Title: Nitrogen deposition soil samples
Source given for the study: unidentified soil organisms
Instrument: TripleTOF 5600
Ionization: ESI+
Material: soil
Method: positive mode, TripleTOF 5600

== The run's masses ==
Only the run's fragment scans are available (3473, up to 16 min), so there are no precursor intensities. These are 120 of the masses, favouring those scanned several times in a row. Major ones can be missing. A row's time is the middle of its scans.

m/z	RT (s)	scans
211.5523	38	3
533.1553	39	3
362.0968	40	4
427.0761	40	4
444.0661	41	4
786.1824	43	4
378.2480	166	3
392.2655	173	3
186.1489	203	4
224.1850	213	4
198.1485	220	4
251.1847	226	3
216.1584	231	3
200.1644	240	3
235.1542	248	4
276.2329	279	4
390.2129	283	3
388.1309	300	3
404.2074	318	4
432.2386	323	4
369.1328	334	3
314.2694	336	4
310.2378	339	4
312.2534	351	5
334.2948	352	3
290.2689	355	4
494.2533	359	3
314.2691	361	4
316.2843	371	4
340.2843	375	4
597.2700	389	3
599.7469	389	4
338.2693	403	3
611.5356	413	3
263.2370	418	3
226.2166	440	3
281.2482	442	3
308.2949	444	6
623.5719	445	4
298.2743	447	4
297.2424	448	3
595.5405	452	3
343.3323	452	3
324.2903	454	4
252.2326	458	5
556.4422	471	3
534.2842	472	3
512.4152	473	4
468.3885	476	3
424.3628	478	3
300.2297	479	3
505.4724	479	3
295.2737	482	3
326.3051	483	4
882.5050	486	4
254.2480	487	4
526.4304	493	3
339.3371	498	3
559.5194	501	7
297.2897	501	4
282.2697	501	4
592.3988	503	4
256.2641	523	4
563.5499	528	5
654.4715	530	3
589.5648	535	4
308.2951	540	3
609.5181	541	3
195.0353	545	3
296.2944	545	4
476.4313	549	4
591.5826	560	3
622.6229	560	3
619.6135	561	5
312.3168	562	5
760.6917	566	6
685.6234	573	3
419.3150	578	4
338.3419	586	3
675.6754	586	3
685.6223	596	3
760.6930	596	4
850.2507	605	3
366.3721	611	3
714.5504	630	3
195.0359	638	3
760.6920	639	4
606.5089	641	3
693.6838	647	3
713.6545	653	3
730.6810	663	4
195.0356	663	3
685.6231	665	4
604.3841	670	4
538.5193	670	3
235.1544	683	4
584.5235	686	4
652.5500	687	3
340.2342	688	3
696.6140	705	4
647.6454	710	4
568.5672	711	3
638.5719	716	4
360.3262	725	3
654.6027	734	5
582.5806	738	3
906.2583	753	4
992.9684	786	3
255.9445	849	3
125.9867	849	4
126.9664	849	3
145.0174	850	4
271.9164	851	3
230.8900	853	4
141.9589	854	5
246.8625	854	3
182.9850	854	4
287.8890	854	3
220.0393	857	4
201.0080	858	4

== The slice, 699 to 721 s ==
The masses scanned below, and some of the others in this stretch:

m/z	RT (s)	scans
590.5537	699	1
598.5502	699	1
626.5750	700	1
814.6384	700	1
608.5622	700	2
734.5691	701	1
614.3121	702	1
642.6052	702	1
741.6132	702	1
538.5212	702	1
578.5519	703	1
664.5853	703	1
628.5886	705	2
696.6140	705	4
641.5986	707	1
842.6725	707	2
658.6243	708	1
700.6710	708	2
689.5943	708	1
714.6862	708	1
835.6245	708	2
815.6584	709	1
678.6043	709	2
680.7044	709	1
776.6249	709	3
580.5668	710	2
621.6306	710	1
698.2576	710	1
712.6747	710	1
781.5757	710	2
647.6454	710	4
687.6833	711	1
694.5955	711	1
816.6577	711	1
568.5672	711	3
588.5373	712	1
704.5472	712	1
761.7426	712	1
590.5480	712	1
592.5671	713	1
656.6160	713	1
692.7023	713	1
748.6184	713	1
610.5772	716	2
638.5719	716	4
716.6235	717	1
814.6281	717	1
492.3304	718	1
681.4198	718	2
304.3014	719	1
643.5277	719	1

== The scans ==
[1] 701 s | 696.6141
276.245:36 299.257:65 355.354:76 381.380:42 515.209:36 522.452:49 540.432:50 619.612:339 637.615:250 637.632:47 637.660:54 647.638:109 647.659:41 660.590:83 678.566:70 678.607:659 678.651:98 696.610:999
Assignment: Ion formula C42H82NO6+; adduct and structure open.
Annotated peaks: 299.257 = C18H35O3+; 522.452 = C32H60NO4+; 637.615 = C41H81O4+ (loss of CHNO2); 660.590 = C42H78NO4+ (loss of 2 H2O); 678.607 = C42H80NO5+ (loss of H2O); 696.610 = C42H82NO6+ precursor

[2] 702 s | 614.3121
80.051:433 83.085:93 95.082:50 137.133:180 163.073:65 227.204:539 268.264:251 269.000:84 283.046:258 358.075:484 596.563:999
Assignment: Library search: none. Formula: undetermined. Fragments with one fitting formula: 137.133 C10H17+, 83.085 C6H11+.

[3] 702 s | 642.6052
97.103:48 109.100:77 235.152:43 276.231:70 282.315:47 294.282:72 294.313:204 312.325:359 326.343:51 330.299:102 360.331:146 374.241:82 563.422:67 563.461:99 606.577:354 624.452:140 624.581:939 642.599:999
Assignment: Ion formula C39H80NO5+; adduct and structure open. A better scan would help confirm this.

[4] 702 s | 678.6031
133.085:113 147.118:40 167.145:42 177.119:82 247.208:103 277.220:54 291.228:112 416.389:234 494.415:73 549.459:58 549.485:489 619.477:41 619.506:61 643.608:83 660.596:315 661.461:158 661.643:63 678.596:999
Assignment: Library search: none. Formula: undetermined.

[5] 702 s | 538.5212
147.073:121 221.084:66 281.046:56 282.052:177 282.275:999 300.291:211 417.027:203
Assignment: Ion formula C34H68NO3+; adduct and structure open. A better scan would help confirm this. Some main peaks are unassigned, so the spectrum may be mixed.

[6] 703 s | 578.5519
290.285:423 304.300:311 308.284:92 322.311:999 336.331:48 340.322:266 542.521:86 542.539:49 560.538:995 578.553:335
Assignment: Likely formula C37H71NO3 ([M+H]+, ion C37H72NO3+).
Annotated peaks: 290.285 = C20H36N+; 304.300 = C21H38N+; 322.311 = C21H40NO+; 340.322 = C21H42NO2+; 560.538 = C37H70NO2+ (loss of H2O); 578.553 = C37H72NO3+ precursor

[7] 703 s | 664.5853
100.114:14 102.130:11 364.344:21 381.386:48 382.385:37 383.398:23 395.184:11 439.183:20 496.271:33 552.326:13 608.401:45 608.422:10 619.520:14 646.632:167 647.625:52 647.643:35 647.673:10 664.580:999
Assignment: Ion formula C39H79NNaO5+; adduct and structure open. This ion alone may not settle the call.

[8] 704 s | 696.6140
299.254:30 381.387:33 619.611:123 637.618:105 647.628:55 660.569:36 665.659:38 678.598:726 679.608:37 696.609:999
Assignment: Reads as inorganic or metal-containing ion.

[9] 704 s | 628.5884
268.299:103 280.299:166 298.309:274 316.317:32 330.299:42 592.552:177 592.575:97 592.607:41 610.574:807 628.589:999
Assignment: Likely the lipid Cer 38:0;O4 (C38H77NO5, [M+H]+). A better scan would help confirm this.
Annotated peaks: 268.299 = C18H38N+; 280.299 = C19H38N+; 298.309 = C19H40NO+; 330.299 = C19H40NO3+; 610.574 = C38H76NO4+ (loss of H2O); 628.589 = C38H78NO5+ precursor

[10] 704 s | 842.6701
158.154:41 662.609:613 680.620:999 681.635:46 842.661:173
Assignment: Tentatively the lipid HexCer 42:2;O4 (C48H91NO10, [M+H]+).
Annotated peaks: 158.154 = C9H20NO+; 662.609 = C42H80NO4+; 680.620 = C42H82NO5+; 681.635 = C43H85O5+

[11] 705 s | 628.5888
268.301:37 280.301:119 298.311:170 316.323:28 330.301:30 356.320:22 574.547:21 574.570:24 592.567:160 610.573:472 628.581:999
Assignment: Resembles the [M+H]+ spectrum of Cer 34:0;O2 (m/z 540.5350); the precursor differs by +C4H8O2. Formula C38H77NO5, [M+H]+. Treat the relationship as a lead only.
Annotated peaks: 268.301 = C18H38N+; 280.301 = C19H38N+; 298.311 = C19H40NO+; 316.323 = C19H42NO2+; 330.301 = C19H40NO3+; 592.567 = C38H74NO3+ (loss of 2 H2O); 610.573 = C38H76NO4+ (loss of H2O); 628.581 = C38H78NO5+ precursor

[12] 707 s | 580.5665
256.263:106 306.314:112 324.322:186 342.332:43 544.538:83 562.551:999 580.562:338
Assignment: Ion formula C37H74NO3+; adduct and structure open. A better scan would help confirm this.

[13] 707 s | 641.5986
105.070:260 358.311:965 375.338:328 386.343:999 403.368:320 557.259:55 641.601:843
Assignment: Likely formula C42H76N2O2 ([M+H]+, ion C42H77N2O2+).
Chance of each structure for C42H76N2O2 [M+H]+: CCCCCCCCCCCCCCCCCC(=O)NCc1cccc(CNC(=O)CCCCCCCCCCCCCCC)c1 (in silico) (0.21); not listed (0.79)
Annotated peaks: 105.070 = C8H9+; 358.311 = C24H40NO+; 375.338 = C24H43N2O+; 386.343 = C26H44NO+; 403.368 = C26H47N2O+; 641.601 = C42H77N2O2+ precursor

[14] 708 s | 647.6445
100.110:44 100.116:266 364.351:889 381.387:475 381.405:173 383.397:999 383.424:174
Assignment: Likely formula C42H82N2O2 ([M+H]+, ion C42H83N2O2+).

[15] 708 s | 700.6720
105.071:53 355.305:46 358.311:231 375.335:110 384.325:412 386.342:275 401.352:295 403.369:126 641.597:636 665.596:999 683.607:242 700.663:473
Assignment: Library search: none. Formula: undetermined. Mass differences fit C3H9N to 641.597. Fragments with one fitting formula: 105.071 C8H9+.

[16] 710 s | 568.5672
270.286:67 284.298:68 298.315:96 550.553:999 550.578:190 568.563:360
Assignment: Tentatively the lipid Cer 36:0;O2 (C36H73NO3, [M+H]+). A better scan would help confirm this.
Annotated peaks: 550.553 = C36H72NO2+ (loss of H2O); 568.563 = C36H74NO3+ precursor

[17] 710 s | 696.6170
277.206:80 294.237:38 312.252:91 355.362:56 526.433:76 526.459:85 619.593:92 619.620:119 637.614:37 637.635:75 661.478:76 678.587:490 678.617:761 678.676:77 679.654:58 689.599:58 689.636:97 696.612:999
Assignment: Tentative composition C42H82NO6+. A better scan would help confirm this.

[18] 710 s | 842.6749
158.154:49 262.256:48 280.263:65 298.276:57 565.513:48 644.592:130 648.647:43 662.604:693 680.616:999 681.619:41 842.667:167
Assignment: Likely formula C48H91NO10 ([M+H]+, ion C48H92NO10+). Class: Sphingolipids.
Annotated peaks: 158.154 = C9H20NO+; 280.263 = C18H34NO+; 298.276 = C18H36NO2+; 648.647 = C46H82N+; 662.604 = C42H80NO4+; 680.616 = C42H82NO5+; 842.667 = C48H92NO10+ precursor

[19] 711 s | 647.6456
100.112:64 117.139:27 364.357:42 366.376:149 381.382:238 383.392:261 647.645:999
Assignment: Likely formula C42H82N2O2 ([M+H]+, ion C42H83N2O2+).
Chance of each structure for C42H82N2O2 [M+H]+: CCCCCCCCC=CCCCCCCCC(=O)NCCCCC(C)NC(=O)CCCCCCCCCCCCCCCCC (0.20); CCCCCCCCC=CCCCCCCCC(=O)NCCCCCCNC(=O)CCCCCCCCCCCCCCCCC (in silico) (0.13); not listed (0.67)
Annotated peaks: 100.112 = C6H14N+; 117.139 = C6H17N2+; 364.357 = C24H46NO+; 366.376 = C24H48NO+; 381.382 = C24H49N2O+; 647.645 = C42H83N2O2+ precursor

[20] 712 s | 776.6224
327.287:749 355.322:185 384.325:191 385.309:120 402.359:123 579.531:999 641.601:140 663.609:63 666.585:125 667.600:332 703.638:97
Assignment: The fragments point to monogalactosyldiacylglycerol: MGDG 17:0_17:0, C43H82O10, [M+NH4]+. Branching and the place of the chain on the backbone are not determined.
Annotated peaks: 327.287 = C20H39O3+; 355.322 = C22H43O3+; 384.325 = C26H42NO+; 385.309 = C26H41O2+; 402.359 = C23H48NO4+

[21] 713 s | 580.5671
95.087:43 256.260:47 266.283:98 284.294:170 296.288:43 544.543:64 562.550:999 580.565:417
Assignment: Tentative composition C37H74NO3+. A better scan would help confirm this.

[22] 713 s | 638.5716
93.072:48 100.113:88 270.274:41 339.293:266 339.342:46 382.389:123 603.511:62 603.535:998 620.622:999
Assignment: Ion formula C39H76NO5+; adduct and structure open. Class: Glycerolipids.
Annotated peaks: 339.293 = C24H37N+•; 603.535 = C39H71O4+ (loss of H2O + NH3)

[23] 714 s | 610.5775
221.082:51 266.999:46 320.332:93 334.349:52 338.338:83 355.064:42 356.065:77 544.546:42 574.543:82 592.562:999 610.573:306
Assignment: Tentative composition C38H76NO4+. A better scan would help confirm this.

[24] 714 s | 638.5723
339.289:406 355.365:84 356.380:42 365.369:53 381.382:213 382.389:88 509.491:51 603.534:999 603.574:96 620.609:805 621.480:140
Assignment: The fragments point to diacylglycerol: DG 18:1_18:1, C39H72O5, [M+NH4]+. Chain lengths come from the fragments; sn-positions and double-bond positions are open.
Annotated peaks: 339.289 = C21H39O3+; 509.491 = C33H65O3+; 603.534 = C39H71O4+ (loss of H2O + NH3)

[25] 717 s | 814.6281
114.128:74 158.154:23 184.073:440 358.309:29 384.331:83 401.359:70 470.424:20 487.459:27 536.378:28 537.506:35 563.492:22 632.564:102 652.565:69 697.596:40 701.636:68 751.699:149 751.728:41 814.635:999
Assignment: Level 3: PC 38:2 | C46H88NO8P | [M+H]+.
Annotated peaks: 114.128 = C7H16N+; 158.154 = C9H20NO+; 184.073 = C5H15NO4P+; 632.564 = C40H74NO4+; 701.636 = C45H83NO4+•; 814.635 = C46H89NO8P+ precursor

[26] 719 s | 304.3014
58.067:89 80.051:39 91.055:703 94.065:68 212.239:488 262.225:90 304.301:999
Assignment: Benzododecinium, CCCCCCCCCCCC[N+](C)(C)Cc1ccccc1 or a close isomer (C21H38N, [M]+). Class: Benzene and substituted derivatives.
Chance of each structure for C21H38N [M]+: Benzododecinium, CCCCCCCCCCCC[N+](C)(C)Cc1ccccc1 (0.47); not listed (0.53)
Annotated peaks: 80.051 = C5H6N+; 91.055 = C7H7+; 94.065 = C6H8N+; 212.239 = C14H30N+ (loss of C7H8); 304.301 = C21H38N+ precursor

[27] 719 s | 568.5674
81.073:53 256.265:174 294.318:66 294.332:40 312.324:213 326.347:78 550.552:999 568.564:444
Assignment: Tentatively the lipid Cer 36:0;O2 (C36H73NO3, [M+H]+). A better scan would help confirm this.
Annotated peaks: 256.265 = C16H34NO+; 550.552 = C36H72NO2+ (loss of H2O); 568.564 = C36H74NO3+ precursor

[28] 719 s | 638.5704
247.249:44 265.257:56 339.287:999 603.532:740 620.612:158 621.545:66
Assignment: The fragments point to diacylglycerol: DG 18:1_18:1, C39H72O5, [M+NH4]+.
Annotated peaks: 603.532 = C39H71O4+ (loss of H2O + NH3); 621.545 = C39H73O5+ (loss of NH3)

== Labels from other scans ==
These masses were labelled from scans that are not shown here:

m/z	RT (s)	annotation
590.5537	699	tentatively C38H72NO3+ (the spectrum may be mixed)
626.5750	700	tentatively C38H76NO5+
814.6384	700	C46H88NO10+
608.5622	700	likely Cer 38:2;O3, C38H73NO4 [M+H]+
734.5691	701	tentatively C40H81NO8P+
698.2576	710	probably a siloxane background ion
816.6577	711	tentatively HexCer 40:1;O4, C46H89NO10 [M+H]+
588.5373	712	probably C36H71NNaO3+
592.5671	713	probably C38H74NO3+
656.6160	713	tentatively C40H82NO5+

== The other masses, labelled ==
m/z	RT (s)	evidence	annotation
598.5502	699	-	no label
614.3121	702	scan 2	no label
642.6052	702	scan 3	probably C39H80NO5+
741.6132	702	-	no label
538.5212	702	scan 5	probably C34H68NO3+ (the spectrum may be mixed)
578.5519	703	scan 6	probably C37H71NO3 [M+H]+
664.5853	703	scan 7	probably C39H79NNaO5+
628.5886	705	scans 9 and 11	likely Cer 38:0;O4, C38H77NO5 [M+H]+
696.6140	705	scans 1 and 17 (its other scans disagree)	C42H82NO6+
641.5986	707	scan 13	probably C42H76N2O2 [M+H]+
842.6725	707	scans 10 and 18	tentatively HexCer 42:2;O4, C48H91NO10 [M+H]+
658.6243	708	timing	probably [M+NH4]+ of the molecule that gives 641.5986 (C42H76N2O2)
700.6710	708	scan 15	no label
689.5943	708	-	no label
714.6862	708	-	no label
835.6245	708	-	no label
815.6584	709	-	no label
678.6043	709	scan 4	no label
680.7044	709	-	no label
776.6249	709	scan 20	MGDG 17:0_17:0, C43H82O10 [M+NH4]+
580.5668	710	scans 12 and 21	probably C37H74NO3+
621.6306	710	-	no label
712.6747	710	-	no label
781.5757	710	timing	probably [M+Na]+ of the molecule that gives 776.6249 (MGDG 17:0_17:0)
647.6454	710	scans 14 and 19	probably C42H82N2O2 [M+H]+
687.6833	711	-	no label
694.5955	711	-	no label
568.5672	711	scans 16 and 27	tentatively Cer 36:0;O2, C36H73NO3 [M+H]+
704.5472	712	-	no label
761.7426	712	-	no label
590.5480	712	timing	probably [M+Na]+ of the molecule that gives 568.5672 (tentatively Cer 36:0;O2)
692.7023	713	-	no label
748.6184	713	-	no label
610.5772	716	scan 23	tentatively C38H76NO4+
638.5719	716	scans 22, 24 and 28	DG 18:1_18:1, C39H72O5 [M+NH4]+
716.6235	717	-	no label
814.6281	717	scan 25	PC 38:2, C46H88NO8P [M+H]+
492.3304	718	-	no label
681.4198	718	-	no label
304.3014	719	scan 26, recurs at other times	Benzododecinium or an isomer, C21H38N [M]+, usually a lab contaminant (perhaps background, or a peak's tail)
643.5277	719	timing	probably [M+Na]+ of the molecule that gives 638.5719 (DG 18:1_18:1)

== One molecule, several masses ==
- At 707 s, 2 masses probably come from one molecule, C42H76N2O2: 641.5986 [M+H]+ and 658.6243 [M+NH4]+.
- At 709 s, 2 masses probably come from one molecule, MGDG 17:0_17:0 (C43H82O10): 776.6249 [M+NH4]+ and 781.5757 [M+Na]+.
- At 711 s, 2 masses probably come from one molecule, tentatively Cer 36:0;O2 (C36H73NO3): 568.5672 [M+H]+ and 590.5480 [M+Na]+.
- At 716 s, 2 masses probably come from one molecule, DG 18:1_18:1 (C39H72O5): 638.5719 [M+NH4]+ and 643.5277 [M+Na]+.